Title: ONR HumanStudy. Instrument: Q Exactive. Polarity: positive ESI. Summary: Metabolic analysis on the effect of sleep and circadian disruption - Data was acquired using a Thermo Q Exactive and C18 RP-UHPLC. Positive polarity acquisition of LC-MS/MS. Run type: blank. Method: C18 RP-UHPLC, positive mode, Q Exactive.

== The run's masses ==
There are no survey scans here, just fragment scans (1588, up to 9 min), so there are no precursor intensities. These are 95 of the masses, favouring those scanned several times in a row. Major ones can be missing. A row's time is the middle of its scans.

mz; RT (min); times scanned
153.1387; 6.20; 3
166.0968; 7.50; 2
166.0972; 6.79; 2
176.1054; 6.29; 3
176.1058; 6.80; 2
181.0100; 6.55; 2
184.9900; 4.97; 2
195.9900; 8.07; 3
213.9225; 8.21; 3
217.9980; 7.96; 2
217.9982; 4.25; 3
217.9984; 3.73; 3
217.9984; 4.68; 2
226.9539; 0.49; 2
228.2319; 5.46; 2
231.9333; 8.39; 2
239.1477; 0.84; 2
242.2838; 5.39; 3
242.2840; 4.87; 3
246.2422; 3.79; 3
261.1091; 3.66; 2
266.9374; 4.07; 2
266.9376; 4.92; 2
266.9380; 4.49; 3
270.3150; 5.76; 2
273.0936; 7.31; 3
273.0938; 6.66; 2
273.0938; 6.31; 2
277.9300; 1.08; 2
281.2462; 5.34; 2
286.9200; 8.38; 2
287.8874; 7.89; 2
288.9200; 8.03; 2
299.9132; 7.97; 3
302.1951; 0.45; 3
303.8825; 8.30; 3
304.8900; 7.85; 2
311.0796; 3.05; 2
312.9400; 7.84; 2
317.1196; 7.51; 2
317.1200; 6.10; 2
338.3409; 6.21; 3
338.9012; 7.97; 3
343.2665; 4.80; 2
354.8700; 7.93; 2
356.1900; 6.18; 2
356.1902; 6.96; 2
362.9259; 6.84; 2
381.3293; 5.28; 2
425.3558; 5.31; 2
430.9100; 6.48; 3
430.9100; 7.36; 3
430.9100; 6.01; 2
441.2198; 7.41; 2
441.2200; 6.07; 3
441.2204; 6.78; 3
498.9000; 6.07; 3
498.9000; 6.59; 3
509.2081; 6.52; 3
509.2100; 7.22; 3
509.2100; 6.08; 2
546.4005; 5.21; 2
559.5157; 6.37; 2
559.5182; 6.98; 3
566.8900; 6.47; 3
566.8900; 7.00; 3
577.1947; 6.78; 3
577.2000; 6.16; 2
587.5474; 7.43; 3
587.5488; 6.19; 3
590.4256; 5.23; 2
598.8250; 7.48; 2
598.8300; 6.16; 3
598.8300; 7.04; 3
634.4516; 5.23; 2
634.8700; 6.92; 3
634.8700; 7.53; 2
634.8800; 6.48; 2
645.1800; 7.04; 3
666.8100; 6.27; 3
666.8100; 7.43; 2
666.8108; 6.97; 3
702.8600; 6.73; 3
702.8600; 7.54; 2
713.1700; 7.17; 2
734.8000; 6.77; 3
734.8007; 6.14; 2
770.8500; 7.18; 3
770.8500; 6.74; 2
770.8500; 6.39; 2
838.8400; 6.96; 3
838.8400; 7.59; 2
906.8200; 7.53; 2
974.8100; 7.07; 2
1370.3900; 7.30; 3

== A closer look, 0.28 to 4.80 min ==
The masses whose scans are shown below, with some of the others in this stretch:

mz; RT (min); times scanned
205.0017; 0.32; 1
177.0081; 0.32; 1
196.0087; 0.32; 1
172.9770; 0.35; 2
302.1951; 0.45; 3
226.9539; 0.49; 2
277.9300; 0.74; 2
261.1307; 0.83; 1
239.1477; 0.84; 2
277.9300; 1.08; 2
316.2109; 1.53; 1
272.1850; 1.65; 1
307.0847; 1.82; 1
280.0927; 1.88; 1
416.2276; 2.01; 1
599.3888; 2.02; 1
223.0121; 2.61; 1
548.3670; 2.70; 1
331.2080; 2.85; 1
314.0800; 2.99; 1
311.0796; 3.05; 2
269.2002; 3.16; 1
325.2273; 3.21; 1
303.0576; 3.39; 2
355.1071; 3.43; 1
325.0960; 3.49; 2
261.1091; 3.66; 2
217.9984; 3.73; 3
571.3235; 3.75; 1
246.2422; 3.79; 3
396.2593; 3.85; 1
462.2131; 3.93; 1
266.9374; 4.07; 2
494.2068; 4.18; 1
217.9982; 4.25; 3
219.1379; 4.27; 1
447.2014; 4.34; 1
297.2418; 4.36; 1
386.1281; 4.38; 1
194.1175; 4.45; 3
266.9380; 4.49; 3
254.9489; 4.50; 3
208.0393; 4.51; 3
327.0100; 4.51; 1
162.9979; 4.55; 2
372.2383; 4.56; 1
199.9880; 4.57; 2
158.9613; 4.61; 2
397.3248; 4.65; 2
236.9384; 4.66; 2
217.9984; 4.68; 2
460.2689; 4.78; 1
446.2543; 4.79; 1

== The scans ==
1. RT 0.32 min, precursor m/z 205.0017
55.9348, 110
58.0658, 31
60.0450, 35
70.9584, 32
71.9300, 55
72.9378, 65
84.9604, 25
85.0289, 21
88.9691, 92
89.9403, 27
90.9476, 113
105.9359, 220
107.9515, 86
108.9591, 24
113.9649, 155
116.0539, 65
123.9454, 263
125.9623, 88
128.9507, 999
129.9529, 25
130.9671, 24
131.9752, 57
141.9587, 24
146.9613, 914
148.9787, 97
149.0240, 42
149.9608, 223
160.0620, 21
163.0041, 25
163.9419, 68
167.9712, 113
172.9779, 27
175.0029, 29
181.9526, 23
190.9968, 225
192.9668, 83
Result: Likely inorganic or metal-containing ion. Confidence 0.80.

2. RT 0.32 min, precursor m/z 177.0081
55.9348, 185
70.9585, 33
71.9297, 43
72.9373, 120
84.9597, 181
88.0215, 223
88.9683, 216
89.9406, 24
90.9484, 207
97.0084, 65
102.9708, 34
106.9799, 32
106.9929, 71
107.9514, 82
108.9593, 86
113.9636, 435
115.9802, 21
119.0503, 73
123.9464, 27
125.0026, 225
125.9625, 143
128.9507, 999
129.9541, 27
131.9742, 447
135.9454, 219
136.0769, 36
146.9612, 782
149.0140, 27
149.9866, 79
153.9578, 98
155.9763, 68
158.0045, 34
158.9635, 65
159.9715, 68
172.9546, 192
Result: Likely inorganic or metal-containing ion. Confidence 0.80.

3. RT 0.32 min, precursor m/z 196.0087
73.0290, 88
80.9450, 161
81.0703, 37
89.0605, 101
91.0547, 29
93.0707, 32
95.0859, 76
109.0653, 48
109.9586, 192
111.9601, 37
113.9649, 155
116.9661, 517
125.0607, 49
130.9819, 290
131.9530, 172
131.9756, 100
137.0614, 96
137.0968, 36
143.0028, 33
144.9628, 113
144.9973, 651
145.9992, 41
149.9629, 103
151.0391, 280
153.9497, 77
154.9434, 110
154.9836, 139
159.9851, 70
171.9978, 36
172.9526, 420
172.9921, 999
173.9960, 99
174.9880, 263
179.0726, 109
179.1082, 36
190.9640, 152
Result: Likely inorganic or metal-containing ion. Confidence 0.80.

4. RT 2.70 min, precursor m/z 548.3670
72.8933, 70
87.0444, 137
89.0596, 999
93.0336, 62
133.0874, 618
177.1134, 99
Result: The ion is C24H54NO12+. Confidence 0.97.
Annotated peaks:
- 87.0444 = C4H7O2+
- 89.0596 = C4H9O2+
- 93.0336 = C6H5O+
- 177.1134 = C8H17O4+

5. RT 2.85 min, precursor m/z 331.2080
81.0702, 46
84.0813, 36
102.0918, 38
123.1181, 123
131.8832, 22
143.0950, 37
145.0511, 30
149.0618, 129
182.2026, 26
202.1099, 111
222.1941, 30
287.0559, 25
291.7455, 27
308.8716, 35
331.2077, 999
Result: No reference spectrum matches. No confident formula.

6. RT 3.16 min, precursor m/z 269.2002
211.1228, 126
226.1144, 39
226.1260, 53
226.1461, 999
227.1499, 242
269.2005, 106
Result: C18H25N2+; most likely C18H24N2 as [M+H]+. No structure assigned. Confidence 0.99.
Annotated peaks:
- 211.1228 = C14H15N2+ (C4H10 lost)
- 269.2005 = C18H25N2+ precursor
Possible structures for C18H24N2 [M+H]+ (probability):
- 22% 4-N-phenyl-1-N,4-N-di(propan-2-yl)benzene-1,4-diamine, CC(C)Nc1ccc(N(c2ccccc2)C(C)C)cc1
- 3% N-propan-2-yl-4-[4-(propan-2-ylamino)phenyl]aniline, CC(C)Nc1ccc(-c2ccc(NC(C)C)cc2)cc1
- 75% something else

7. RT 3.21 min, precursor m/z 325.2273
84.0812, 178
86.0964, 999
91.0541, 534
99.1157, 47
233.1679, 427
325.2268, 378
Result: Denatonium, CC[N+](CC)(CC(=O)Nc1c(C)cccc1C)Cc1ccccc1; C21H29N2O, [M]+. No standard was run. Confidence 0.90. Likely class: Carboxylic acids and derivatives.
Annotated peaks:
- 84.0812 = C5H10N+
- 86.0964 = C5H12N+
- 91.0541 = C7H7+ benzyl/tropylium
- 99.1157 = C7H15+
- 325.2268 = C21H29N2O+ precursor
Possible structures for C21H29N2O [M]+ (probability):
- 90% Denatonium, CC[N+](CC)(CC(=O)Nc1c(C)cccc1C)Cc1ccccc1
- 10% something else

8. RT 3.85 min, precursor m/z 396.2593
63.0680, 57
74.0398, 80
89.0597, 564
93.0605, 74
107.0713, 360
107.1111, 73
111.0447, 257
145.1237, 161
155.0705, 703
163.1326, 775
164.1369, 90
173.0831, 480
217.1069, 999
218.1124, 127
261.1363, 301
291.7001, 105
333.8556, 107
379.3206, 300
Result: The ion is C18H38NO8+. Confidence 1.00.
Annotated peaks:
- 89.0597 = C4H9O2+
- 107.0713 = C4H11O3+
- 111.0447 = C6H7O2+
- 155.0705 = C8H11O3+
- 163.1326 = C8H19O3+
- 217.1069 = C10H17O5+

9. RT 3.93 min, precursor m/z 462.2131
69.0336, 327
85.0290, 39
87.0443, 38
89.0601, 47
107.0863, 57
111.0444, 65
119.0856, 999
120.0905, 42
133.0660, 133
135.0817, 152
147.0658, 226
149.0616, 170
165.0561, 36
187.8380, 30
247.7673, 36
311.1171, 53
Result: C24H32NO8+; most likely C24H28O8 as [M+NH4]+. No structure assigned. Confidence 0.97.
Annotated peaks:
- 69.0336 = C4H5O+
- 89.0601 = C4H9O2+
- 107.0863 = C8H11+
- 111.0444 = C6H7O2+
- 119.0856 = C9H11+
- 133.0660 = C9H9O+
- 135.0817 = C9H11O+
- 147.0658 = C6H11O4+

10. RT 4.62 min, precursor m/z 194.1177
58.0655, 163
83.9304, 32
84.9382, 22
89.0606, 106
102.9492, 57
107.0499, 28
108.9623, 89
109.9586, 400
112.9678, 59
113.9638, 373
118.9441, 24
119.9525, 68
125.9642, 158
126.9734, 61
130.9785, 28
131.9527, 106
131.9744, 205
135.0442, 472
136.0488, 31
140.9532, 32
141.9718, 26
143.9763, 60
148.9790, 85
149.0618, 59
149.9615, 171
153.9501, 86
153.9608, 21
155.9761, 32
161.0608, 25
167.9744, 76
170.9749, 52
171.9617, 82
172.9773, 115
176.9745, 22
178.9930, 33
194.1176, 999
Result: Tentative composition C11H16NO2+.

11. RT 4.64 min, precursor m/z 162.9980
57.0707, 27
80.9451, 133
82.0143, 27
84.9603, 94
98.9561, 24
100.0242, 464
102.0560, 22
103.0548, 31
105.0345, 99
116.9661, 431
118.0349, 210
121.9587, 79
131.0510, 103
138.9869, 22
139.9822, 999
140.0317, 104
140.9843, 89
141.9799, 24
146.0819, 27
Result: Likely inorganic or metal-containing ion. Confidence 0.80.

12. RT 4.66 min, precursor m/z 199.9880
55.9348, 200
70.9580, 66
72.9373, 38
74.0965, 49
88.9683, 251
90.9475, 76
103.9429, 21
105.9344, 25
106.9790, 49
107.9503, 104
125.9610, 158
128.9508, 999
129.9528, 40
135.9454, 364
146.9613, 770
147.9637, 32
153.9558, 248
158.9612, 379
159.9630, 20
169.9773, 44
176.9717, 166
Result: Likely inorganic or metal-containing ion. Confidence 0.80.

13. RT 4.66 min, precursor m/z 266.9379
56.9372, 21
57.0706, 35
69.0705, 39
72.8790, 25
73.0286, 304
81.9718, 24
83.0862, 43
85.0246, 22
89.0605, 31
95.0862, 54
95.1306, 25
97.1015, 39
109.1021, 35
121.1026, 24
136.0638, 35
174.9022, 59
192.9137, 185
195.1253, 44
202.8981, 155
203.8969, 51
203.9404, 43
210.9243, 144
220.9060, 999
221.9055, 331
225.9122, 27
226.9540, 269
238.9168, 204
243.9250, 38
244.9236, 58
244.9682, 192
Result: Likely inorganic or metal-containing ion. Confidence 0.80.

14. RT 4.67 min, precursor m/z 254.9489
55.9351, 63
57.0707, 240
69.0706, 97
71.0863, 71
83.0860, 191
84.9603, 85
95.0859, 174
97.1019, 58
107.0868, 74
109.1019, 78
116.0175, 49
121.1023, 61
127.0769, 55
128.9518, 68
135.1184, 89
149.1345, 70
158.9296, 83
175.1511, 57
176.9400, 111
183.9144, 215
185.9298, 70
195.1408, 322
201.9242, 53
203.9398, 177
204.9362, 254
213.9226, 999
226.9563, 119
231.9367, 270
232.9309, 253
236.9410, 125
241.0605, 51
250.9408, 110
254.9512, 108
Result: Likely inorganic or metal-containing ion. A better scan would help confirm this. Confidence 0.78.

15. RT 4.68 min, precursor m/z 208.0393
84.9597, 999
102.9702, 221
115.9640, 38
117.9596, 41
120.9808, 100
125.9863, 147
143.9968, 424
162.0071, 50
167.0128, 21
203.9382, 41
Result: Likely calcium adduct ion: CaC7H10N3O2+. Confidence 0.80.

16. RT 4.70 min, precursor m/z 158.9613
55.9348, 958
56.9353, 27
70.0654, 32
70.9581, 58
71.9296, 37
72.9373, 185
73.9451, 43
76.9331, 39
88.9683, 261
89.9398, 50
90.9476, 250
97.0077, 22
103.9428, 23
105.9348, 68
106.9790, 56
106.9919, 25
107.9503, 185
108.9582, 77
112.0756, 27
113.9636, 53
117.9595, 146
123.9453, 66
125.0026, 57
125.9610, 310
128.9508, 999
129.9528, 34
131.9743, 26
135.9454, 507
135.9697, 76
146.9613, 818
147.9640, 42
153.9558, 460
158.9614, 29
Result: Likely salt cluster ion. Confidence 0.80.

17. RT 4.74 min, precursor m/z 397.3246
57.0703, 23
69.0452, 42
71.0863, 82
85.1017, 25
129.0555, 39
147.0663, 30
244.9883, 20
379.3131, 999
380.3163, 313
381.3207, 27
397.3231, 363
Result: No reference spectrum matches. No confident formula. Losses from the precursor: H2O to 379.3131.

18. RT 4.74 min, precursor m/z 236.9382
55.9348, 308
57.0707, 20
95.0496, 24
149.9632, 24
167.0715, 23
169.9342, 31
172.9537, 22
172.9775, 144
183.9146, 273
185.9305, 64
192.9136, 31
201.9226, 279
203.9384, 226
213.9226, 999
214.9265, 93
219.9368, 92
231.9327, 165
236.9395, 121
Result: Likely inorganic or metal-containing ion. Confidence 0.80.

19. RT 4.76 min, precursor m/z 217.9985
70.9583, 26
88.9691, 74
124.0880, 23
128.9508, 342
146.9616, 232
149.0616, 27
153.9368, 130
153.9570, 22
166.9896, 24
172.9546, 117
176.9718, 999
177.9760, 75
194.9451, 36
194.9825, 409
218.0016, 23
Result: Likely inorganic or metal-containing ion. Confidence 0.80.

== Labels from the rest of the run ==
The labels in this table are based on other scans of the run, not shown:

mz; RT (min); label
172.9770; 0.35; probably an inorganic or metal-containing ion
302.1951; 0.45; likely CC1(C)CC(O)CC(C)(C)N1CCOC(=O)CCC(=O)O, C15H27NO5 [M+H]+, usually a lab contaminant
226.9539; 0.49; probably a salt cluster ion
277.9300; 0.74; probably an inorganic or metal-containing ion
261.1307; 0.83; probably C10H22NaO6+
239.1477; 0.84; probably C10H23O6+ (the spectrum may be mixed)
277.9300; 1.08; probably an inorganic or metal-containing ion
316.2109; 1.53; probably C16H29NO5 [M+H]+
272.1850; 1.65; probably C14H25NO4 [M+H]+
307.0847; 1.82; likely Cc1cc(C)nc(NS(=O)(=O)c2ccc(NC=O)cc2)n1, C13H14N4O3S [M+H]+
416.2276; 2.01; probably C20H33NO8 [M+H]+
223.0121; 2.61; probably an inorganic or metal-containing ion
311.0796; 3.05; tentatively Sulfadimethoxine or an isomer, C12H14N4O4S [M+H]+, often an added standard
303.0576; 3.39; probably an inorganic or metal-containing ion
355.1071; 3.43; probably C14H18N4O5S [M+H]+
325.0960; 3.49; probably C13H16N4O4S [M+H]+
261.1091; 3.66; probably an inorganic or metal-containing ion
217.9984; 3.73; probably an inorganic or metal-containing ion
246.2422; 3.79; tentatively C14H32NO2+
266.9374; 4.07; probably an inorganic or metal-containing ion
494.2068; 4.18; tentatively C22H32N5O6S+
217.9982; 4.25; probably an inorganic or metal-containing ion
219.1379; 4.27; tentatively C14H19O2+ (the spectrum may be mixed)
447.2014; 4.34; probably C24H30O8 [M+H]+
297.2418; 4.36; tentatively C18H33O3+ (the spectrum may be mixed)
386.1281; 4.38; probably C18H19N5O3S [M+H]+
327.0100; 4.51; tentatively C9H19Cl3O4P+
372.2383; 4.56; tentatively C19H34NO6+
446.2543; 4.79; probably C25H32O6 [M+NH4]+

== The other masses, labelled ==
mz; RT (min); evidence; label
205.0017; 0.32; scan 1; probably an inorganic or metal-containing ion
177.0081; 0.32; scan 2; probably an inorganic or metal-containing ion
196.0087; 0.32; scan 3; probably an inorganic or metal-containing ion
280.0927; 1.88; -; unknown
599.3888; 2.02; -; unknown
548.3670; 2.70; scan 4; C24H54NO12+
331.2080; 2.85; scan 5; unknown
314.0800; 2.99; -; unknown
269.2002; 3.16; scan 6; probably C18H24N2 [M+H]+
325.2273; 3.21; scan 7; Denatonium, C21H29N2O [M]+, usually a lab contaminant
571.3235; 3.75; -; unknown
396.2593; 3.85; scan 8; C18H38NO8+
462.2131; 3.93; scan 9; probably C24H28O8 [M+NH4]+
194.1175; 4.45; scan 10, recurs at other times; tentatively C11H16NO2+ (perhaps background, or a peak's tail)
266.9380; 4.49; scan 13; probably an inorganic or metal-containing ion
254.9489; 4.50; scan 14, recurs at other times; probably an inorganic or metal-containing ion (perhaps background, or a peak's tail)
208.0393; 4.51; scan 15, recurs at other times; probably a calcium adduct ion (perhaps background, or a peak's tail)
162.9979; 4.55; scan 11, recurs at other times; probably an inorganic or metal-containing ion (perhaps background, or a peak's tail)
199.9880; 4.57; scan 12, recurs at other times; probably an inorganic or metal-containing ion (perhaps background, or a peak's tail)
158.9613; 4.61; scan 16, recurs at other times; probably a salt cluster ion (perhaps background, or a peak's tail)
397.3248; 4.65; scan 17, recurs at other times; unknown (perhaps background, or a peak's tail)
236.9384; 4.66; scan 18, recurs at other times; probably an inorganic or metal-containing ion (perhaps background, or a peak's tail)
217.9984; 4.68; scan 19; probably an inorganic or metal-containing ion
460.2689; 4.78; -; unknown